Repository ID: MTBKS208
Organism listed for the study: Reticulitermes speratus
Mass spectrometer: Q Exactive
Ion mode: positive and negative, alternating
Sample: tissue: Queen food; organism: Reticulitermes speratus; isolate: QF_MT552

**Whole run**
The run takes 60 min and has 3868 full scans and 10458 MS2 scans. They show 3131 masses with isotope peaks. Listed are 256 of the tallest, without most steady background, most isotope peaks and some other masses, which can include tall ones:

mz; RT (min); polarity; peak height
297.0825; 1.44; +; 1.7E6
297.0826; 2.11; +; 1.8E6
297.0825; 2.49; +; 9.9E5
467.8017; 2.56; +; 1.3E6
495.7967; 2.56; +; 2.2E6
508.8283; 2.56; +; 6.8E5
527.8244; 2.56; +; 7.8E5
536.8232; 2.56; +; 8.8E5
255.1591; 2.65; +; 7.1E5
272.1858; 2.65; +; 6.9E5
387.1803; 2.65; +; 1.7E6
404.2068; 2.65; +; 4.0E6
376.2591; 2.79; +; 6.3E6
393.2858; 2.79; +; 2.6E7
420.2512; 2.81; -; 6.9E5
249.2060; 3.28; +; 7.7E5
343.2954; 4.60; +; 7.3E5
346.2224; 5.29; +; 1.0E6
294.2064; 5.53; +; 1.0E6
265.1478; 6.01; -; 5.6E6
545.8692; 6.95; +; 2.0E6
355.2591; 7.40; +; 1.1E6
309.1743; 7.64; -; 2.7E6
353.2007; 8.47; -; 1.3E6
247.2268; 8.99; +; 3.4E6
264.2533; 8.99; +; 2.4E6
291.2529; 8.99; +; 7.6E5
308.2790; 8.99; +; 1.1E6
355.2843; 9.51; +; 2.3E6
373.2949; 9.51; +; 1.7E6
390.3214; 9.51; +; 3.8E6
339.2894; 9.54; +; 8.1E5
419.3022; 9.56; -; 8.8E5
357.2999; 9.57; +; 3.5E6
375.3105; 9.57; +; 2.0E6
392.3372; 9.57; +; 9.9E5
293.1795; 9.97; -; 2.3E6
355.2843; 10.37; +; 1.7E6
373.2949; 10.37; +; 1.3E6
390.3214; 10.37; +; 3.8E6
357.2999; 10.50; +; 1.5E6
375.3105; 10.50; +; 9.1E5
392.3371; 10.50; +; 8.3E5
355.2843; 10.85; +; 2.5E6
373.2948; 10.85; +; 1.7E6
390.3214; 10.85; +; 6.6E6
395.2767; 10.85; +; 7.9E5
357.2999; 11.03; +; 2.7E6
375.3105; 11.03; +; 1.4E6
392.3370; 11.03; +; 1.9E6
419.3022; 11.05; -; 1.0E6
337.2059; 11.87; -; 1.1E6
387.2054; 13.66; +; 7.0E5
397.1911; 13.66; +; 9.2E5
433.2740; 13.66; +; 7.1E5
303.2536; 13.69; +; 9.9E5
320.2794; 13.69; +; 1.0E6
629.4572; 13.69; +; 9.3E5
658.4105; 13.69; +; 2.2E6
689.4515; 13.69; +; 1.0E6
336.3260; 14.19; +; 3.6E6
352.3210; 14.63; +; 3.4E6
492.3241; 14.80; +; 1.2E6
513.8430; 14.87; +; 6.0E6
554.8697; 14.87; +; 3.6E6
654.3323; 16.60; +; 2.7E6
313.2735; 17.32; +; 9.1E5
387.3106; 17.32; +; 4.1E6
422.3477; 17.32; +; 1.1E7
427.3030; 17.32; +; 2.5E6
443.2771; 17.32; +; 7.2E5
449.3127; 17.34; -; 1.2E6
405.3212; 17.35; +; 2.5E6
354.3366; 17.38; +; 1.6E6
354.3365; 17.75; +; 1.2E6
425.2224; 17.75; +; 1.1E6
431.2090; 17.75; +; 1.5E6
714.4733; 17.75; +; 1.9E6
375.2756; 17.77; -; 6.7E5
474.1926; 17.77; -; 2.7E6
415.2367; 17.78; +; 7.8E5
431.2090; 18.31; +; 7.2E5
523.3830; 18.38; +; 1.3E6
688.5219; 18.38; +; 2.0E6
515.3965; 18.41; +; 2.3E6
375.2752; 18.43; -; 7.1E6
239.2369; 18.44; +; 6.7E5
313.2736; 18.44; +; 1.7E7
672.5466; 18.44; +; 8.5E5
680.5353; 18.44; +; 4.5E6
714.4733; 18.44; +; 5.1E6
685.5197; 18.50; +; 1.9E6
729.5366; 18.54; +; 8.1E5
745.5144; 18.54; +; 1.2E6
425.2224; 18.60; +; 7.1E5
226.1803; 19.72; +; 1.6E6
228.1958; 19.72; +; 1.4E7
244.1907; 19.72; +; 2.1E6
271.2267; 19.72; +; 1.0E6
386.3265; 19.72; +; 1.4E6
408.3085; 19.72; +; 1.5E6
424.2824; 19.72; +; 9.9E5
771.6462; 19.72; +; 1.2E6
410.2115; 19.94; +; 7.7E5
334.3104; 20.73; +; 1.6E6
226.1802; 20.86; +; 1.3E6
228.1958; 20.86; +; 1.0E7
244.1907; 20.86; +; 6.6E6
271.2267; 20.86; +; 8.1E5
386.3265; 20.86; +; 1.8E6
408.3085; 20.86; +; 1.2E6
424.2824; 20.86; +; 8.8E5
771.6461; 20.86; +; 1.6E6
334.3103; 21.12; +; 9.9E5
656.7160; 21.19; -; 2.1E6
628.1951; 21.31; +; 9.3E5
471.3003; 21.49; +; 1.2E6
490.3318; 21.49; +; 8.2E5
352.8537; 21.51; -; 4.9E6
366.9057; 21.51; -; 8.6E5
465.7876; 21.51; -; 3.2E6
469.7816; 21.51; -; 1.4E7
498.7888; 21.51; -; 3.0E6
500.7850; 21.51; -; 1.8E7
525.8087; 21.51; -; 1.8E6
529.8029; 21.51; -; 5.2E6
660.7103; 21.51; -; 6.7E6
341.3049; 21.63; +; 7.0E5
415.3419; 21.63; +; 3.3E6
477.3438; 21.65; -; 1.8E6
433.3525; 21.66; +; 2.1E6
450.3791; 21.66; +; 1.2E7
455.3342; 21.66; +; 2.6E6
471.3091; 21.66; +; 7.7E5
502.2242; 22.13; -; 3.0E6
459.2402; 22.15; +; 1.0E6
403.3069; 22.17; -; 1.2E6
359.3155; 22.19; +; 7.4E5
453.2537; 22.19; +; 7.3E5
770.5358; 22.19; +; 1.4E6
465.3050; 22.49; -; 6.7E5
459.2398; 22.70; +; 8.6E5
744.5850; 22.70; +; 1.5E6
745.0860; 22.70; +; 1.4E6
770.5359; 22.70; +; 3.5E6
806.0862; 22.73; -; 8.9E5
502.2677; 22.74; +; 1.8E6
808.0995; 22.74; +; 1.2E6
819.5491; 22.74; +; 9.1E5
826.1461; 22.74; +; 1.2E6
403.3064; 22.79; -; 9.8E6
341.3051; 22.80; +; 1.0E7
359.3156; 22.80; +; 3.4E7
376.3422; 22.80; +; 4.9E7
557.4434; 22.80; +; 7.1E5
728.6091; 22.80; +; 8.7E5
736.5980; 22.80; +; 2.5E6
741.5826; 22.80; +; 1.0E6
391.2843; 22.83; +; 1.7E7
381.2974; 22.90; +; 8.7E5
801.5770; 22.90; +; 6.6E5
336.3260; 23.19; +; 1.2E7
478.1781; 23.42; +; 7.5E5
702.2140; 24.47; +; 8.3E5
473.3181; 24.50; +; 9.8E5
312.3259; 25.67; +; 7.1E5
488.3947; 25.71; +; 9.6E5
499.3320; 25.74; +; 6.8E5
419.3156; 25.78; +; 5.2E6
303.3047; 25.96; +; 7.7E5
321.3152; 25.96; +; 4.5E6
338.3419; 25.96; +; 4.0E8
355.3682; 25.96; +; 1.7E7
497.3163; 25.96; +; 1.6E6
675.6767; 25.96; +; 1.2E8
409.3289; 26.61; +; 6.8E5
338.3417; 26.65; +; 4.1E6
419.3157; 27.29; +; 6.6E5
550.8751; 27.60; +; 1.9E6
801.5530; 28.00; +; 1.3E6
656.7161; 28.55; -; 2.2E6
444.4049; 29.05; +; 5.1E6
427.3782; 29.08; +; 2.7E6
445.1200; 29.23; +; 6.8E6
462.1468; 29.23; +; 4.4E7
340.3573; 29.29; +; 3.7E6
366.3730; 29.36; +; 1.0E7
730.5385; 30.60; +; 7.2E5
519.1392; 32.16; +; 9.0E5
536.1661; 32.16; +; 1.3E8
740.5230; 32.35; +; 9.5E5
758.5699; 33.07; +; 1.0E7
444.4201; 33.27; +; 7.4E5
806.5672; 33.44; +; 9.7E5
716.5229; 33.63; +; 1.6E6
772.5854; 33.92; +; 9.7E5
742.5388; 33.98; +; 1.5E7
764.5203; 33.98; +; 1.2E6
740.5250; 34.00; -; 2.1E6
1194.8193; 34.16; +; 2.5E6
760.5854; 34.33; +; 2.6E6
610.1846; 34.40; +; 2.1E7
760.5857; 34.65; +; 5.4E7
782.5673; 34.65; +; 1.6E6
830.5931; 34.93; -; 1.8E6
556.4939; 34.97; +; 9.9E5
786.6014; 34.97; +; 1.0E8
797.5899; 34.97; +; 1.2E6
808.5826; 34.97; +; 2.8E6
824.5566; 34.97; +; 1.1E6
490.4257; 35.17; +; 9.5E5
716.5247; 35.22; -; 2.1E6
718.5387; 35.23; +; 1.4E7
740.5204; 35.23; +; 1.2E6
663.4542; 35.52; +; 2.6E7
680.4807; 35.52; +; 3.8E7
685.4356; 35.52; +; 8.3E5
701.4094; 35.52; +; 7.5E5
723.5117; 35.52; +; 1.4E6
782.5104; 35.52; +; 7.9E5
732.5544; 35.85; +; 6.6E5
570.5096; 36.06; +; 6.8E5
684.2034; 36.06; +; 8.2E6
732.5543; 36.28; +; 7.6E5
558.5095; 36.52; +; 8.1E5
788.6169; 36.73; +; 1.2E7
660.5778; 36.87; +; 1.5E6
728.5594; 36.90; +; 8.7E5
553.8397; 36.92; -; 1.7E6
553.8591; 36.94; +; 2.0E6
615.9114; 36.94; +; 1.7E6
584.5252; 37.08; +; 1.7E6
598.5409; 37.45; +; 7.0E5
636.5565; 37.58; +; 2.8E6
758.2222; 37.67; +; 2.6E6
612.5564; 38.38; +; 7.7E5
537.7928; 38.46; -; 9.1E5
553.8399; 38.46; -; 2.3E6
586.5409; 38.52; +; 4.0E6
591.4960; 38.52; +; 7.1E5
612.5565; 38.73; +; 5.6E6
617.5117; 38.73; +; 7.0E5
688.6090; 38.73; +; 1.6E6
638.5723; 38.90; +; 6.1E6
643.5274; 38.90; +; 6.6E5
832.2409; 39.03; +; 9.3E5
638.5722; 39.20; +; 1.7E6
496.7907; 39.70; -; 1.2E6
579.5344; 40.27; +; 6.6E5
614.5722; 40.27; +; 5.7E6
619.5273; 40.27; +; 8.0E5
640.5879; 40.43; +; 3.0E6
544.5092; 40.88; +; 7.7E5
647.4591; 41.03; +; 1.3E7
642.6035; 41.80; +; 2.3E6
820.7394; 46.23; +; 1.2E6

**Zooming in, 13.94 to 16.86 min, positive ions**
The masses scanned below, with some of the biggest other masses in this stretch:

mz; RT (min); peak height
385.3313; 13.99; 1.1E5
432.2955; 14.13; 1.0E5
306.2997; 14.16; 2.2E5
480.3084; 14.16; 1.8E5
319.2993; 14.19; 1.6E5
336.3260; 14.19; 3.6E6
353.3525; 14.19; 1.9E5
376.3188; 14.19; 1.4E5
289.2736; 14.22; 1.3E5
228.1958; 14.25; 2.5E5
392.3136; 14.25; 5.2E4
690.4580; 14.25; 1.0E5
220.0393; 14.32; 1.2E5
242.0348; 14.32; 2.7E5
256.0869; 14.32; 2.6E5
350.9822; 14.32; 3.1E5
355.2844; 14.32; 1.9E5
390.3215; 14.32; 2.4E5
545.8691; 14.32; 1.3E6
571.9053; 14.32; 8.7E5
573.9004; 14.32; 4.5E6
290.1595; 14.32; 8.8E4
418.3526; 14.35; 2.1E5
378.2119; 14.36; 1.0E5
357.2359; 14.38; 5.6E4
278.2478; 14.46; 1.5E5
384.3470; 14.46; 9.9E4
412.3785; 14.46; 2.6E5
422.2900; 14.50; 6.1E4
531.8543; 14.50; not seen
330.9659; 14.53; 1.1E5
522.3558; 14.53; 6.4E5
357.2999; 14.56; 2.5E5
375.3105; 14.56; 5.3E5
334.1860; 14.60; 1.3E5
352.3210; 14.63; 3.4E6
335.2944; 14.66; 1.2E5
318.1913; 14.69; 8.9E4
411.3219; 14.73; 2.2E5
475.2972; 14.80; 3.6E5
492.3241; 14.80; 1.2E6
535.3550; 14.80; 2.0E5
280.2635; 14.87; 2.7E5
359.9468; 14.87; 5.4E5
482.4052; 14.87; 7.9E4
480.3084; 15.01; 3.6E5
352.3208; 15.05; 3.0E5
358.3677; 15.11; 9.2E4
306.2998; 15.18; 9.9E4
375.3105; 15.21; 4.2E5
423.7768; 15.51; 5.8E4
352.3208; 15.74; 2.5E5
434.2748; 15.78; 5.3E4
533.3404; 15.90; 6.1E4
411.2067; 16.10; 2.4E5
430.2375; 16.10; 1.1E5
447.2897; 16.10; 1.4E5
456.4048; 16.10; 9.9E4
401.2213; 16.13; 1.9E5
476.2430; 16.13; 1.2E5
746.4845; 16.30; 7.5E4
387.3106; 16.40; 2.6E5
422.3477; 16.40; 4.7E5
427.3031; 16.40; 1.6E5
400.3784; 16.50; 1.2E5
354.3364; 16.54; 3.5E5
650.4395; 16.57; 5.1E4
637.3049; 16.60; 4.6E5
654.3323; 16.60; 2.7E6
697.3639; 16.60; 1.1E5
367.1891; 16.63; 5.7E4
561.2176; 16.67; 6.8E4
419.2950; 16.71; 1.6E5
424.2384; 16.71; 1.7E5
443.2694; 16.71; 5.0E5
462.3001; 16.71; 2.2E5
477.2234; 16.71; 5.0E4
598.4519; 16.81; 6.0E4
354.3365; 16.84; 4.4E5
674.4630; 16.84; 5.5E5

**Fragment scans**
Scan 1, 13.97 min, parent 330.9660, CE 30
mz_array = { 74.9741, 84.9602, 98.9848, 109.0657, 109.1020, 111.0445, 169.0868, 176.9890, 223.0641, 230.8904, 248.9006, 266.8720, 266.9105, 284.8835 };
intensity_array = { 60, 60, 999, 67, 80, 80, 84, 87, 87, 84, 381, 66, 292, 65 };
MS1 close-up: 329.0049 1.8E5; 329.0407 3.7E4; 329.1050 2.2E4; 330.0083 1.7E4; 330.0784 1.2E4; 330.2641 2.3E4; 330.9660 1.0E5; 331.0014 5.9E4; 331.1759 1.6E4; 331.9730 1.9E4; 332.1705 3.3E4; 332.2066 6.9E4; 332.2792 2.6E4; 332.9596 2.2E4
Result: Likely inorganic or metal-containing ion.

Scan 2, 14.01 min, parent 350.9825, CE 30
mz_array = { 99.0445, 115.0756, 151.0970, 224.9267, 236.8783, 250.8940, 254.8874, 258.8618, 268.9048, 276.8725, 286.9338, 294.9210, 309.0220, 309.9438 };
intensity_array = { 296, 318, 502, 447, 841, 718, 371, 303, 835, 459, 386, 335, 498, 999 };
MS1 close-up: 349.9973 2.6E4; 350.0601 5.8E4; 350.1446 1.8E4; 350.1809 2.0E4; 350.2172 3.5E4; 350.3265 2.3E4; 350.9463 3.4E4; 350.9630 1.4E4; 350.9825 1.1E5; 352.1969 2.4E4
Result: Likely inorganic or metal-containing ion.

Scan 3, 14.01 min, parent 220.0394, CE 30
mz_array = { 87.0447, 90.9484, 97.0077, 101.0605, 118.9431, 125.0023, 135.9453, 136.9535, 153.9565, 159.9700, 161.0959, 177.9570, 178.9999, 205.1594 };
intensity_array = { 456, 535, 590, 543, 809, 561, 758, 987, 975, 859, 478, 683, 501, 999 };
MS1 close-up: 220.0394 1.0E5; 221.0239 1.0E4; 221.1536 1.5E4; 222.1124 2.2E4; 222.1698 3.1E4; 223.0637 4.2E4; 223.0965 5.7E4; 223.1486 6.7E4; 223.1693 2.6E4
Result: Probably not a sample metabolite as such: iron adduct ion, FeC7H16O4+.

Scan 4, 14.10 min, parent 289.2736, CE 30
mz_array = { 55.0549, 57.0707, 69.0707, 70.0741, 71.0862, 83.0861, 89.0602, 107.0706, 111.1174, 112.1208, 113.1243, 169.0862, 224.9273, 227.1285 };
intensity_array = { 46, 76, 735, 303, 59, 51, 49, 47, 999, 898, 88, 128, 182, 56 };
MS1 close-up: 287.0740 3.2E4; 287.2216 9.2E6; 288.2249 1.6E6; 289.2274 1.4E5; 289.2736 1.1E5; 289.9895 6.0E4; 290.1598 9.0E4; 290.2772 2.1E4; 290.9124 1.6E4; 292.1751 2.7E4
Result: Tentative composition C17H37O3+. This spectrum alone may not be enough to confirm it. The spectrum may be mixed.
Peak assignments:
  111.1174: C8H15+
  107.0706: C4H11O3+
  83.0861: C6H11+
  71.0862: C5H11+
  69.0707: C5H9+
  57.0707: C4H9+
  55.0549: C4H7+
Structure candidates for C17H36O3 [M+H]+, most likely first:
  2-(2-tridecoxyethoxy)ethanol, CCCCCCCCCCCCCOCCOCCO: 16%
  not listed: 84%

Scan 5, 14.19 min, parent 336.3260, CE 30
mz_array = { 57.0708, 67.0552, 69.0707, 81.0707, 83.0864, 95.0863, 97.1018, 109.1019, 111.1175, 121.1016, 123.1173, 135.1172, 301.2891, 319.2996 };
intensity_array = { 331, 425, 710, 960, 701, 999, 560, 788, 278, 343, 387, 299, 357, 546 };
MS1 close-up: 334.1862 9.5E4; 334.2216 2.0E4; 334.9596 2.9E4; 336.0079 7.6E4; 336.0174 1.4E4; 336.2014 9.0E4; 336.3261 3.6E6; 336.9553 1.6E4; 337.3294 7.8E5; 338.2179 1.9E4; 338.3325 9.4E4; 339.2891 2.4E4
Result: A weak lead: FA 22:2 amide, C22H41NO, [M+H]+.
Peak assignments:
  319.2996: C22H39O+
  301.2891: C22H37+
  135.1172: C10H15+
  123.1173: C9H15+
  121.1016: C9H13+
  111.1175: C8H15+
  109.1019: C8H13+
  97.1018: C7H13+
  95.0863: C7H11+
  83.0864: C6H11+
  81.0707: C6H9+
  69.0707: C5H9+
  67.0552: C5H7+
  57.0708: C4H9+

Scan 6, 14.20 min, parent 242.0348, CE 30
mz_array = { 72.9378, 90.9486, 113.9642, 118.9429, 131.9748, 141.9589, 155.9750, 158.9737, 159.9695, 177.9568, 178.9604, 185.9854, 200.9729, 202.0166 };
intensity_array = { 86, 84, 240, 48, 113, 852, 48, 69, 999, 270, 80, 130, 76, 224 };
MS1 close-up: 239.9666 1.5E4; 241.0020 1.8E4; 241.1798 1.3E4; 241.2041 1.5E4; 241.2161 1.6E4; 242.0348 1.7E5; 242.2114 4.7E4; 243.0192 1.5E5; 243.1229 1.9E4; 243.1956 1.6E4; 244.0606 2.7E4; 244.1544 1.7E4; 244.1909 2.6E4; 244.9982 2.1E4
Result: Likely inorganic or metal-containing ion.

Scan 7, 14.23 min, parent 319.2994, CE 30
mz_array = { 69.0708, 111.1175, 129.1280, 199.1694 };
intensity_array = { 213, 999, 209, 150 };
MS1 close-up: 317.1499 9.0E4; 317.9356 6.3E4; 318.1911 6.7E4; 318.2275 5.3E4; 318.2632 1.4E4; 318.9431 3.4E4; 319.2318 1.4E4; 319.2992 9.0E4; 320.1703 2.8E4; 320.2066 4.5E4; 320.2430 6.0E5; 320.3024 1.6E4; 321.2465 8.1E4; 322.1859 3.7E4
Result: Comes out with scan 5, and the two masses fit one molecule, C22H41NO, as [M+H]+ there and [M+H-NH3]+ here. That would make the ion C22H39O+.
Peak assignments:
  129.1280: C8H17O+
  111.1175: C8H15+
  69.0708: C5H9+

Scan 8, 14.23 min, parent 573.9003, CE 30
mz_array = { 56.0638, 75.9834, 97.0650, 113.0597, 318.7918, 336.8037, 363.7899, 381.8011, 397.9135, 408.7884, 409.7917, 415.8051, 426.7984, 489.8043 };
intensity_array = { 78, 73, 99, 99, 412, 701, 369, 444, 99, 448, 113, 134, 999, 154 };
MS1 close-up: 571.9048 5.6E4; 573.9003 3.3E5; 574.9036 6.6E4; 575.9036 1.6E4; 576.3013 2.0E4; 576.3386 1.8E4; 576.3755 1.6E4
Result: Likely inorganic or metal-containing ion.

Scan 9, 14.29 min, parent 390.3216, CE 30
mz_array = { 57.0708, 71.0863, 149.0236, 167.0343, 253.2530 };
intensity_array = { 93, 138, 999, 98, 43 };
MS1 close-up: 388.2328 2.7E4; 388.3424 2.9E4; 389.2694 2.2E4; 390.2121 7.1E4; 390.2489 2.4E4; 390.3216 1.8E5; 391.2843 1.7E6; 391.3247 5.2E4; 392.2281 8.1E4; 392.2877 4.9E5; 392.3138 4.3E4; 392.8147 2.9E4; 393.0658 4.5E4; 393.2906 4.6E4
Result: C21H44NO5+; most likely C21H40O5 as [M+NH4]+. No structure assigned.

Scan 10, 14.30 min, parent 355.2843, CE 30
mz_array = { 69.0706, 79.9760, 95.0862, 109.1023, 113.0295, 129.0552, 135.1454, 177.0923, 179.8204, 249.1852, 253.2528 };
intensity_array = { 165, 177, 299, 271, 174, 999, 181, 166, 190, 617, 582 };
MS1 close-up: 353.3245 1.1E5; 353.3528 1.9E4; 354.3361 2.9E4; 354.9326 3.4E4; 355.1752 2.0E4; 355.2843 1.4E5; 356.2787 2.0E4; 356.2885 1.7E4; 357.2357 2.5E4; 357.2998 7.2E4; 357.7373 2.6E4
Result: Tentative composition C21H39O4+. This spectrum alone may not be enough to confirm it.
Peak assignments:
  253.2528: C17H33O+
  177.0923: C11H13O2+
  129.0552: C6H9O3+
  109.1023: C8H13+
  95.0862: C7H11+
  69.0706: C5H9+

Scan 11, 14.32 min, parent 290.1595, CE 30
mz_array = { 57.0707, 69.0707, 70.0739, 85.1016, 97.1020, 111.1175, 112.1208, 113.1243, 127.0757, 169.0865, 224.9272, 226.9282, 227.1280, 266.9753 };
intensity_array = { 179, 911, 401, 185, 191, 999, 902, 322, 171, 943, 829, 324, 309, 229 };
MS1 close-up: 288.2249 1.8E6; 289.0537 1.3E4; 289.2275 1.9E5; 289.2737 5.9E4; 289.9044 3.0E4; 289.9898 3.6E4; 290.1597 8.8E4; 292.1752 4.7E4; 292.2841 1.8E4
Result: Tentative composition C13H24NO6+.
Peak assignments:
  227.1280: C12H19O4+
  169.0865: C9H13O3+
  127.0757: C7H11O2+
  111.1175: C8H15+
  97.1020: C7H13+
  85.1016: C6H13+
  69.0707: C5H9+
  57.0707: C4H9+

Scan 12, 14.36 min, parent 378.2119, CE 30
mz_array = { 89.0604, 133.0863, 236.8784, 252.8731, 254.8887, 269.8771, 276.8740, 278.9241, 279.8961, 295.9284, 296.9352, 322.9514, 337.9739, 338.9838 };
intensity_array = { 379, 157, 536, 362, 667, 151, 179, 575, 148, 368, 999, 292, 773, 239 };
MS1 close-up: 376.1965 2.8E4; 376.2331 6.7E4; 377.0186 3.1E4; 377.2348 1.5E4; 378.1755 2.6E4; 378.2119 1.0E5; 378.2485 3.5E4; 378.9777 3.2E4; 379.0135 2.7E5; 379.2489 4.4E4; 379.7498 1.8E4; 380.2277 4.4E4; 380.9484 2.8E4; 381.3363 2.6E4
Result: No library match. No confident formula.

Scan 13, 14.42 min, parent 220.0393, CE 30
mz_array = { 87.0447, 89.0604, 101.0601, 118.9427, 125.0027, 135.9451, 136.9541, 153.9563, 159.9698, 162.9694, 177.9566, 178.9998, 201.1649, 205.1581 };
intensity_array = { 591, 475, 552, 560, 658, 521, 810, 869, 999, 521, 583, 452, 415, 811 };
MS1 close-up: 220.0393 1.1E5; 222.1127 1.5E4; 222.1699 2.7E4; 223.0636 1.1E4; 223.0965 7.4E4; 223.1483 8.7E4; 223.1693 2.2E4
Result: Probably not a sample metabolite as such: iron adduct ion, FeC7H16O4+.

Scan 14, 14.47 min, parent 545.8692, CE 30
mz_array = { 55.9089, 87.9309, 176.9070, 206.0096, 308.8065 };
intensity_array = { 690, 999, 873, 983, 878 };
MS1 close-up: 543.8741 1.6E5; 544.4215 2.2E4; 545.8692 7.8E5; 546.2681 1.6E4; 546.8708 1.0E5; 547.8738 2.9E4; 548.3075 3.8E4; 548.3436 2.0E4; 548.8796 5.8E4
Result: Likely inorganic or metal-containing ion.

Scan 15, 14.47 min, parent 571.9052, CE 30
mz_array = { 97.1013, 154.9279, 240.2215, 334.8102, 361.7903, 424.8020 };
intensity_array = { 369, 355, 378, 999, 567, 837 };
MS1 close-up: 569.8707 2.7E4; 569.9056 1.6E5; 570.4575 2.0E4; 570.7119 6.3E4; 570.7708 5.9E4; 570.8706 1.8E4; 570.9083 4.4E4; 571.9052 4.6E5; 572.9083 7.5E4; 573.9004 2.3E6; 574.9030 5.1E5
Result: Likely inorganic or metal-containing ion.

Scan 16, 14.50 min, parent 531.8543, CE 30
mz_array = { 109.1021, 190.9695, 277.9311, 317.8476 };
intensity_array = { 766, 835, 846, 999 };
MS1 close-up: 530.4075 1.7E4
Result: Likely inorganic or metal-containing ion.

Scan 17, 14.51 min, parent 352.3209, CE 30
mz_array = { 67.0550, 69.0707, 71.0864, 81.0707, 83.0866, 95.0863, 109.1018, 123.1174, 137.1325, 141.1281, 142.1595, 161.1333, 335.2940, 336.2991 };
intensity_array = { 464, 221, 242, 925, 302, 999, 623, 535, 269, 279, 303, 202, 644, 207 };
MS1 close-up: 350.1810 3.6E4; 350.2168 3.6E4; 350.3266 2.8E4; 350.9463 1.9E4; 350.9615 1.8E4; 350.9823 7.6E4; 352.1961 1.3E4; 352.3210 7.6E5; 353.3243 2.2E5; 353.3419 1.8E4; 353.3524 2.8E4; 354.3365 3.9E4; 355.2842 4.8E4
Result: Composition C22H42NO2+; not identified further. Class: Fatty Acyls.
Peak assignments:
  161.1333: C12H17+
  141.1281: C9H17O+
  137.1325: C10H17+
  123.1174: C9H15+
  109.1018: C8H13+
  95.0863: C7H11+
  83.0866: C6H11+
  81.0707: C6H9+
  71.0864: C5H11+
  69.0707: C5H9+
  67.0550: C5H7+

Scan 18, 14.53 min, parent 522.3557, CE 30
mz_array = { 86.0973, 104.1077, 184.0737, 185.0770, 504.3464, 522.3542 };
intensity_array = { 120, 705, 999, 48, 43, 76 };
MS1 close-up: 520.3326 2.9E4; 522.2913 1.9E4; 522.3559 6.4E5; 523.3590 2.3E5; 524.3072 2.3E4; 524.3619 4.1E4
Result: Lipid: LPC 18:1 (C26H52NO7P, [M+H]+).
Peak assignments:
  522.3542: precursor
  504.3464: C26H51NO6P+
  184.0737: C5H15NO4P+
  104.1077: C5H14NO+
  86.0973: C5H12N+

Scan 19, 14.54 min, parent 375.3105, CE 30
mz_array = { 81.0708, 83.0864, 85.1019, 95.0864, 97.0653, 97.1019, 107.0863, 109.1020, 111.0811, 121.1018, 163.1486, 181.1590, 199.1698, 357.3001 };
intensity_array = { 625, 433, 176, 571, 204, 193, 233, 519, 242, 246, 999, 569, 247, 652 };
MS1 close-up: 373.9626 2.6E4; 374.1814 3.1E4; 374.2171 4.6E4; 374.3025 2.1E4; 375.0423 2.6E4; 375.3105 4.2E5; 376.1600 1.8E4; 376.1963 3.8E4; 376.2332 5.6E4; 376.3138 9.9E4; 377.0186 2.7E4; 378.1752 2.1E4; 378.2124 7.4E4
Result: C21H43O5+; most likely C21H42O5 as [M+H]+. No structure assigned.
Peak assignments:
  357.3001: C21H41O4+
  199.1698: C12H23O2+
  181.1590: C12H21O+
  163.1486: C12H19+
  121.1018: C9H13+
  111.0811: C7H11O+
  109.1020: C8H13+
  107.0863: C8H11+
  97.1019: C7H13+
  97.0653: C6H9O+
  95.0864: C7H11+
  85.1019: C6H13+
  83.0864: C6H11+
  81.0708: C6H9+

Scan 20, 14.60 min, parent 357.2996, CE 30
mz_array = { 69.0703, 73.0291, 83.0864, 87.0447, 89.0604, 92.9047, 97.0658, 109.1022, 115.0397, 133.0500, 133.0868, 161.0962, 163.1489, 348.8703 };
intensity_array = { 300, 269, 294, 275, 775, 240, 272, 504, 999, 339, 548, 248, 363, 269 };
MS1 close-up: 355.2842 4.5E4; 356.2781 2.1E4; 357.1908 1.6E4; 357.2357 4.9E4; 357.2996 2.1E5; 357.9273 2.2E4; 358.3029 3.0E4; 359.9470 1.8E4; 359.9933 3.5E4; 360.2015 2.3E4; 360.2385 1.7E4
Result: Tentative composition C21H41O4+.
Peak assignments:
  163.1489: C12H19+
  161.0962: C11H13O+
  133.0500: C5H9O4+
  115.0397: C5H7O3+
  109.1022: C8H13+
  97.0658: C6H9O+
  87.0447: C4H7O2+
  83.0864: C6H11+
  73.0291: C3H5O2+
  69.0703: C5H9+

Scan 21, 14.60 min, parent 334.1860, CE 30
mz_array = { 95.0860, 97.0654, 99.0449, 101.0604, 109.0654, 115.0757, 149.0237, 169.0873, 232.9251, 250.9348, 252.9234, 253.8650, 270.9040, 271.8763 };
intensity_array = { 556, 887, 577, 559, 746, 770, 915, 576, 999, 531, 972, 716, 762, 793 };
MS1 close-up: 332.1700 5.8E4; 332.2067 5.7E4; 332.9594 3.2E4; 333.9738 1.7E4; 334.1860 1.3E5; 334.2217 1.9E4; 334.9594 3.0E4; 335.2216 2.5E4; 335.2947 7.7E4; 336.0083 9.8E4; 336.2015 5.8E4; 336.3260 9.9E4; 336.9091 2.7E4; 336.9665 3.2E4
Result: Tentative composition C15H28NO7+. This spectrum alone may not be enough to confirm it.
Peak assignments:
  169.0873: C9H13O3+
  149.0237: C8H5O3+
  115.0757: C6H11O2+
  109.0654: C7H9O+
  101.0604: C5H9O2+
  99.0449: C5H7O2+
  97.0654: C6H9O+
  95.0860: C7H11+

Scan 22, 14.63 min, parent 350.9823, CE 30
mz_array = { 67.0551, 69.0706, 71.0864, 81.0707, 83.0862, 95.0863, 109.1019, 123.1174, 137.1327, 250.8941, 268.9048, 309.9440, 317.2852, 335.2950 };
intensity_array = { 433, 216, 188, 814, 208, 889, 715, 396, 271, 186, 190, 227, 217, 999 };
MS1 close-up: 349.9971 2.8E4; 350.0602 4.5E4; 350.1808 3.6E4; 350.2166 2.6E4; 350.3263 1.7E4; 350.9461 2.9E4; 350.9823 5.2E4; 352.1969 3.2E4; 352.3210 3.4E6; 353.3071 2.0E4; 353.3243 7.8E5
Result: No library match. No confident formula. The spectrum may be mixed.

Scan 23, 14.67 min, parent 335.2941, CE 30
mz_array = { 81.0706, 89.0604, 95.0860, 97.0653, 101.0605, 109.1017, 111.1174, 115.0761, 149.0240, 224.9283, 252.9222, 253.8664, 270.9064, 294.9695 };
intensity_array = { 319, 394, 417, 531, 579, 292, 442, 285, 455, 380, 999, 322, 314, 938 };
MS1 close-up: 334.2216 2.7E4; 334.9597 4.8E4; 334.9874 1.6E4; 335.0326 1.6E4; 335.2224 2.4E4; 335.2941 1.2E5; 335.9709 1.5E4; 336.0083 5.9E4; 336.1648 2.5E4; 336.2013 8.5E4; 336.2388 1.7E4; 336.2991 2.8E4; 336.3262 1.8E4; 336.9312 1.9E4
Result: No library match. No confident formula. The spectrum may be mixed.

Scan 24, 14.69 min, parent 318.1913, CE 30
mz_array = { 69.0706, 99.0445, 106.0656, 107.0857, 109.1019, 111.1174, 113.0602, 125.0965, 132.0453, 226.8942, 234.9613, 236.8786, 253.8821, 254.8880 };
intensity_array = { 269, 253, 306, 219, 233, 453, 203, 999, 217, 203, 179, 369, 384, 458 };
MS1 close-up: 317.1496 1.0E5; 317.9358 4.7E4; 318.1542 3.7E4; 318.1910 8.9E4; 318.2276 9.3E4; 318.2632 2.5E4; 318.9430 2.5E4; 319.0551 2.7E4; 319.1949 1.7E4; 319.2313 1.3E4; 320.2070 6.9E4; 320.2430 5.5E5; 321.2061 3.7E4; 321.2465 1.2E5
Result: Tentative composition C15H28NO6+. This spectrum alone may not be enough to confirm it. The spectrum may be mixed.
Peak assignments:
  125.0965: C8H13O+
  113.0602: C6H9O2+
  111.1174: C8H15+
  109.1019: C8H13+
  107.0857: C8H11+
  99.0445: C5H7O2+
  69.0706: C5H9+

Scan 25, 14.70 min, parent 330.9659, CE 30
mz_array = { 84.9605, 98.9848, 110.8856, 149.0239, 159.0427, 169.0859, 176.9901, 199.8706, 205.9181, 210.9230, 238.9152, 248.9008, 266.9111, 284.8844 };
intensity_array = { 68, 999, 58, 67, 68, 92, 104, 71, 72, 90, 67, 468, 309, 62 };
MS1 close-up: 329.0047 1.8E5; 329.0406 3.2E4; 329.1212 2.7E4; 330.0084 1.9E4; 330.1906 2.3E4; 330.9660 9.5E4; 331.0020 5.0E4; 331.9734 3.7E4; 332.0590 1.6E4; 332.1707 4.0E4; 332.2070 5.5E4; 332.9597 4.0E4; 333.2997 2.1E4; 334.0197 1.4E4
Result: Likely inorganic or metal-containing ion.

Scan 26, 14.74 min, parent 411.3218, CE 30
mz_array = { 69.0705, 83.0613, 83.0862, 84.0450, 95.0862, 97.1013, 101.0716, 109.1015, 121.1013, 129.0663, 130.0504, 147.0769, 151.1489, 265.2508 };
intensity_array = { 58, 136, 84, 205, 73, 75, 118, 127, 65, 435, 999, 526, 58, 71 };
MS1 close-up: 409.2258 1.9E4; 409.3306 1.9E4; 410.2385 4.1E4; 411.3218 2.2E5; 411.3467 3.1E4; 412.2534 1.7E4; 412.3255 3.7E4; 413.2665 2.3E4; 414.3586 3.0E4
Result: C23H43N2O4+; most likely C23H42N2O4 as [M+H]+. No structure assigned. Class: Carboxylic acids and derivatives.
Peak assignments:
  151.1489: C11H19+
  147.0769: C5H11N2O3+
  130.0504: C5H8NO3+
  129.0663: C5H9N2O2+
  121.1013: C9H13+
  109.1015: C8H13+
  101.0716: C4H9N2O+
  97.1013: C7H13+
  95.0862: C7H11+
  84.0450: C4H6NO+
  83.0862: C6H11+
  83.0613: C4H7N2+
  69.0705: C5H9+

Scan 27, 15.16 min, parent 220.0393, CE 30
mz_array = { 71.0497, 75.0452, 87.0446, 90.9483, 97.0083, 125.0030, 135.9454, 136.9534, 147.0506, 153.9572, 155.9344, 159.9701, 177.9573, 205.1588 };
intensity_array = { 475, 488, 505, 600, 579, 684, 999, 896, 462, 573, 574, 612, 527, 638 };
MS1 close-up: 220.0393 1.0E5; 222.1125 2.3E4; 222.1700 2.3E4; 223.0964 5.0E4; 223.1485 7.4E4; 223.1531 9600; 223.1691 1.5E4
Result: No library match. No confident formula.

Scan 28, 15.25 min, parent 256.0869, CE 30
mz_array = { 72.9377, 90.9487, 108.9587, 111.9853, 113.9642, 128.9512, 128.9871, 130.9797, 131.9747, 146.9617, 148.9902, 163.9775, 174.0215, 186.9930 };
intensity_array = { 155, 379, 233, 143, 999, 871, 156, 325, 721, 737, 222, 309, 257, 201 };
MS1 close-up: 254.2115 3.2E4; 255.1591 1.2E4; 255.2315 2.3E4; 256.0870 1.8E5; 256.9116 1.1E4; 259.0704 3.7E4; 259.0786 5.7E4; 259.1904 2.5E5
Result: Probably not a sample metabolite as such: iron adduct ion, FeC10H20N2O2+.

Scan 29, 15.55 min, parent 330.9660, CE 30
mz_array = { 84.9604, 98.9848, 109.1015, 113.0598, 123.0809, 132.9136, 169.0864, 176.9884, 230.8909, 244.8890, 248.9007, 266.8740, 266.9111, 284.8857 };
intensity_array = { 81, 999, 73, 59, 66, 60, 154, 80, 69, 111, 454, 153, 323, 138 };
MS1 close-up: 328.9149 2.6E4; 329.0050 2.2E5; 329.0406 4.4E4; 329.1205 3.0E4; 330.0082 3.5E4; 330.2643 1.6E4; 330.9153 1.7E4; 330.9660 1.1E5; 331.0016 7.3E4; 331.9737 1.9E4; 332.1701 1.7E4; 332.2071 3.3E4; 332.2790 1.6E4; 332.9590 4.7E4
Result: Likely inorganic or metal-containing ion.

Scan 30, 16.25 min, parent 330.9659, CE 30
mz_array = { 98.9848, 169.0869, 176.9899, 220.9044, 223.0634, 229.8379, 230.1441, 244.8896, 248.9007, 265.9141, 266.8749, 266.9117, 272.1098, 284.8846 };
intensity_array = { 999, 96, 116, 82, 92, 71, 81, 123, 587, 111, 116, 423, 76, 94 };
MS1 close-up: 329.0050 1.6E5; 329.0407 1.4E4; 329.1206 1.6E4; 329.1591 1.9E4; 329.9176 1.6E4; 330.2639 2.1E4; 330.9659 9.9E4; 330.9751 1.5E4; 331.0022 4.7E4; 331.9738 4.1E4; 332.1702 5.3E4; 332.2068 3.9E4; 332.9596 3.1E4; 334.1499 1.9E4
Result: Likely inorganic or metal-containing ion.

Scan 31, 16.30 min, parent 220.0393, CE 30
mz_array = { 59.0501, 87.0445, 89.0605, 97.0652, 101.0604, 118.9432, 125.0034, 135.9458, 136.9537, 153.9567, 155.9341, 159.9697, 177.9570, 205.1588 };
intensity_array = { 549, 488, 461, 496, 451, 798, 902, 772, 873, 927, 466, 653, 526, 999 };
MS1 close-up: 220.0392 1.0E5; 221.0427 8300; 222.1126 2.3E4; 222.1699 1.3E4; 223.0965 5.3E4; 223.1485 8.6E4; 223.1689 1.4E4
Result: Probably not a sample metabolite as such: iron adduct ion, FeC7H16O4+.

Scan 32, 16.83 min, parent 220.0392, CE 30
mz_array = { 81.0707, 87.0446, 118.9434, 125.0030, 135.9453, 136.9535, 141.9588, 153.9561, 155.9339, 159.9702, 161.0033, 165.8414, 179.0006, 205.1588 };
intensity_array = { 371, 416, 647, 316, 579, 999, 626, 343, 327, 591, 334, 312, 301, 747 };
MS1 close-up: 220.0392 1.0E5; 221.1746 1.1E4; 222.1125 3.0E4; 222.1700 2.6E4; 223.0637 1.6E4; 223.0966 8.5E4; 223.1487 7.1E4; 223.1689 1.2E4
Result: Probably not a sample metabolite as such: iron adduct ion, FeC7H16O4+. This scan alone may not settle the call.

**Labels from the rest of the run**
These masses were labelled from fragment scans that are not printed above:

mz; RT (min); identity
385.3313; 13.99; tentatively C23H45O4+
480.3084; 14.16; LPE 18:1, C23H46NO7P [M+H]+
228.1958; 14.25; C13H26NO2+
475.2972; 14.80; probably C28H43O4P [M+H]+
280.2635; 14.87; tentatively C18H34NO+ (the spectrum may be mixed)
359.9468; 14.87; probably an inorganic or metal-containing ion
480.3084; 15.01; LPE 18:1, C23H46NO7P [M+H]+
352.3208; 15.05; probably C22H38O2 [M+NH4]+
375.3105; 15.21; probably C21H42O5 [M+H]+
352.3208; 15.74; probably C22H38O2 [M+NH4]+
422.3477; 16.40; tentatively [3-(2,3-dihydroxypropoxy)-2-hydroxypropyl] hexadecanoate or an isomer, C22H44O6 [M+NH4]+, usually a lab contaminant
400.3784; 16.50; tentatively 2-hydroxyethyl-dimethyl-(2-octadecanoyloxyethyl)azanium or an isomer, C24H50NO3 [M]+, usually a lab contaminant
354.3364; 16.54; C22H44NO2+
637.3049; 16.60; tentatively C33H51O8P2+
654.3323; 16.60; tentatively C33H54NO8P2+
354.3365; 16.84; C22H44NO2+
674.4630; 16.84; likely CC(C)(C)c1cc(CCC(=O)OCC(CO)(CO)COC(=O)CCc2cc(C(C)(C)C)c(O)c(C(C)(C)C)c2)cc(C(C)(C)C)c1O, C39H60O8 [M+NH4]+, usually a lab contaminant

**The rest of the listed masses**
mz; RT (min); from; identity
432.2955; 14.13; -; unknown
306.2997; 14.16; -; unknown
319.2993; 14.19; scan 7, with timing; probably [M+H-NH3]+ of the molecule that gives 336.3260 (tentatively FA 22:2 amide), usually a lab contaminant
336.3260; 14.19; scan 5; tentatively FA 22:2 amide, C22H41NO [M+H]+, usually a lab contaminant
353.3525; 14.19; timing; probably [M+NH4]+ of the molecule that gives 336.3260 (tentatively FA 22:2 amide), usually a lab contaminant
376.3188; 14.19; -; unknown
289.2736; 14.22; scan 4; tentatively C17H37O3+ (the spectrum may be mixed)
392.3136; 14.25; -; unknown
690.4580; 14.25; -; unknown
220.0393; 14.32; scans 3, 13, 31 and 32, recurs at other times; probably an iron adduct ion (perhaps background, or a peak's tail)
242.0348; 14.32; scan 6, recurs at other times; probably an inorganic or metal-containing ion (perhaps background, or a peak's tail)
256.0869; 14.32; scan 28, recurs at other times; probably an iron adduct ion (perhaps background, or a peak's tail)
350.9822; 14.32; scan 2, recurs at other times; probably an inorganic or metal-containing ion (perhaps background, or a peak's tail)
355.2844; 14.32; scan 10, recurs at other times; tentatively C21H39O4+ (perhaps background, or a peak's tail)
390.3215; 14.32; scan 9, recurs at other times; probably C21H40O5 [M+NH4]+ (perhaps background, or a peak's tail)
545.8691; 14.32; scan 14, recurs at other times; probably an inorganic or metal-containing ion (perhaps background, or a peak's tail)
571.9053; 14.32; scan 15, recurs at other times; probably an inorganic or metal-containing ion (perhaps background, or a peak's tail)
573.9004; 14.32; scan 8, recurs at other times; probably an inorganic or metal-containing ion (perhaps background, or a peak's tail)
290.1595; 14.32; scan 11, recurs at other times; tentatively C13H24NO6+ (perhaps background, or a peak's tail)
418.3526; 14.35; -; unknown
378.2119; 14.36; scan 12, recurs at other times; unknown (perhaps background, or a peak's tail)
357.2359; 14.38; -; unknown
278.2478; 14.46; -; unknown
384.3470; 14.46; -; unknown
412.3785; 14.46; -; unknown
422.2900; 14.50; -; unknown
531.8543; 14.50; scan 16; probably an inorganic or metal-containing ion (not in the survey scan, so doubtful)
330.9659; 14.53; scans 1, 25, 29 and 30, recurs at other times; probably an inorganic or metal-containing ion (perhaps background, or a peak's tail)
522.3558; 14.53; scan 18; LPC 18:1, C26H52NO7P [M+H]+
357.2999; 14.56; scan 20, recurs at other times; tentatively C21H41O4+ (perhaps background, or a peak's tail)
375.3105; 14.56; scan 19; probably C21H42O5 [M+H]+
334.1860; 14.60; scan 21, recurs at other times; tentatively C15H28NO7+ (perhaps background, or a peak's tail)
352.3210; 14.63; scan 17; C22H42NO2+
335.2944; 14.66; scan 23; unknown
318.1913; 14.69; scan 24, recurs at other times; tentatively C15H28NO6+ (the spectrum may be mixed) (perhaps background, or a peak's tail)
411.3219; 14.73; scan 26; probably C23H42N2O4 [M+H]+
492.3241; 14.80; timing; probably [M+NH4]+ of the molecule that gives 475.2972 (C28H43O4P)
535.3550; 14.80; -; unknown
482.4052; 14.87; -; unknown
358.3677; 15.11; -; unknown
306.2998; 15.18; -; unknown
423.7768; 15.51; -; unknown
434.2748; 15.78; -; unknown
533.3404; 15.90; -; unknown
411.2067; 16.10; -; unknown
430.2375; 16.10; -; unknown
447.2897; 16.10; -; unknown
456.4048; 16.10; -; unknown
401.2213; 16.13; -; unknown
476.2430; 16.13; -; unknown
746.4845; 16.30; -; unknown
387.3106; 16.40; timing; probably [M+H-H2O]+ of the molecule that gives 422.3477 (C22H44O6), usually a lab contaminant
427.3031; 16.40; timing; probably [M+Na]+ of the molecule that gives 422.3477 (C22H44O6), usually a lab contaminant
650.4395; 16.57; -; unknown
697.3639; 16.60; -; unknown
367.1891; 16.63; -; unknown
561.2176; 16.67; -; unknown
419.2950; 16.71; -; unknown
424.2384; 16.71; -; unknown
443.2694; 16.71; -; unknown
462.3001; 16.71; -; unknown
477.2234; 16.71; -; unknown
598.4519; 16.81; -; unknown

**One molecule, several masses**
- At 14.19 min, 3 masses probably come from one molecule, tentatively FA 22:2 amide (C22H41NO), usually a lab contaminant: 336.3260 [M+H]+, 353.3525 [M+NH4]+ and 319.2993 [M+H-NH3]+.
- At 14.80 min, 2 masses probably come from one molecule, C28H43O4P: 475.2972 [M+H]+ and 492.3241 [M+NH4]+.
- At 16.40 min, 3 masses probably come from one molecule, tentatively [3-(2,3-dihydroxypropoxy)-2-hydroxypropyl] hexadecanoate or an isomer (C22H44O6), usually a lab contaminant: 422.3477 [M+NH4]+, 427.3031 [M+Na]+ and 387.3106 [M+H-H2O]+.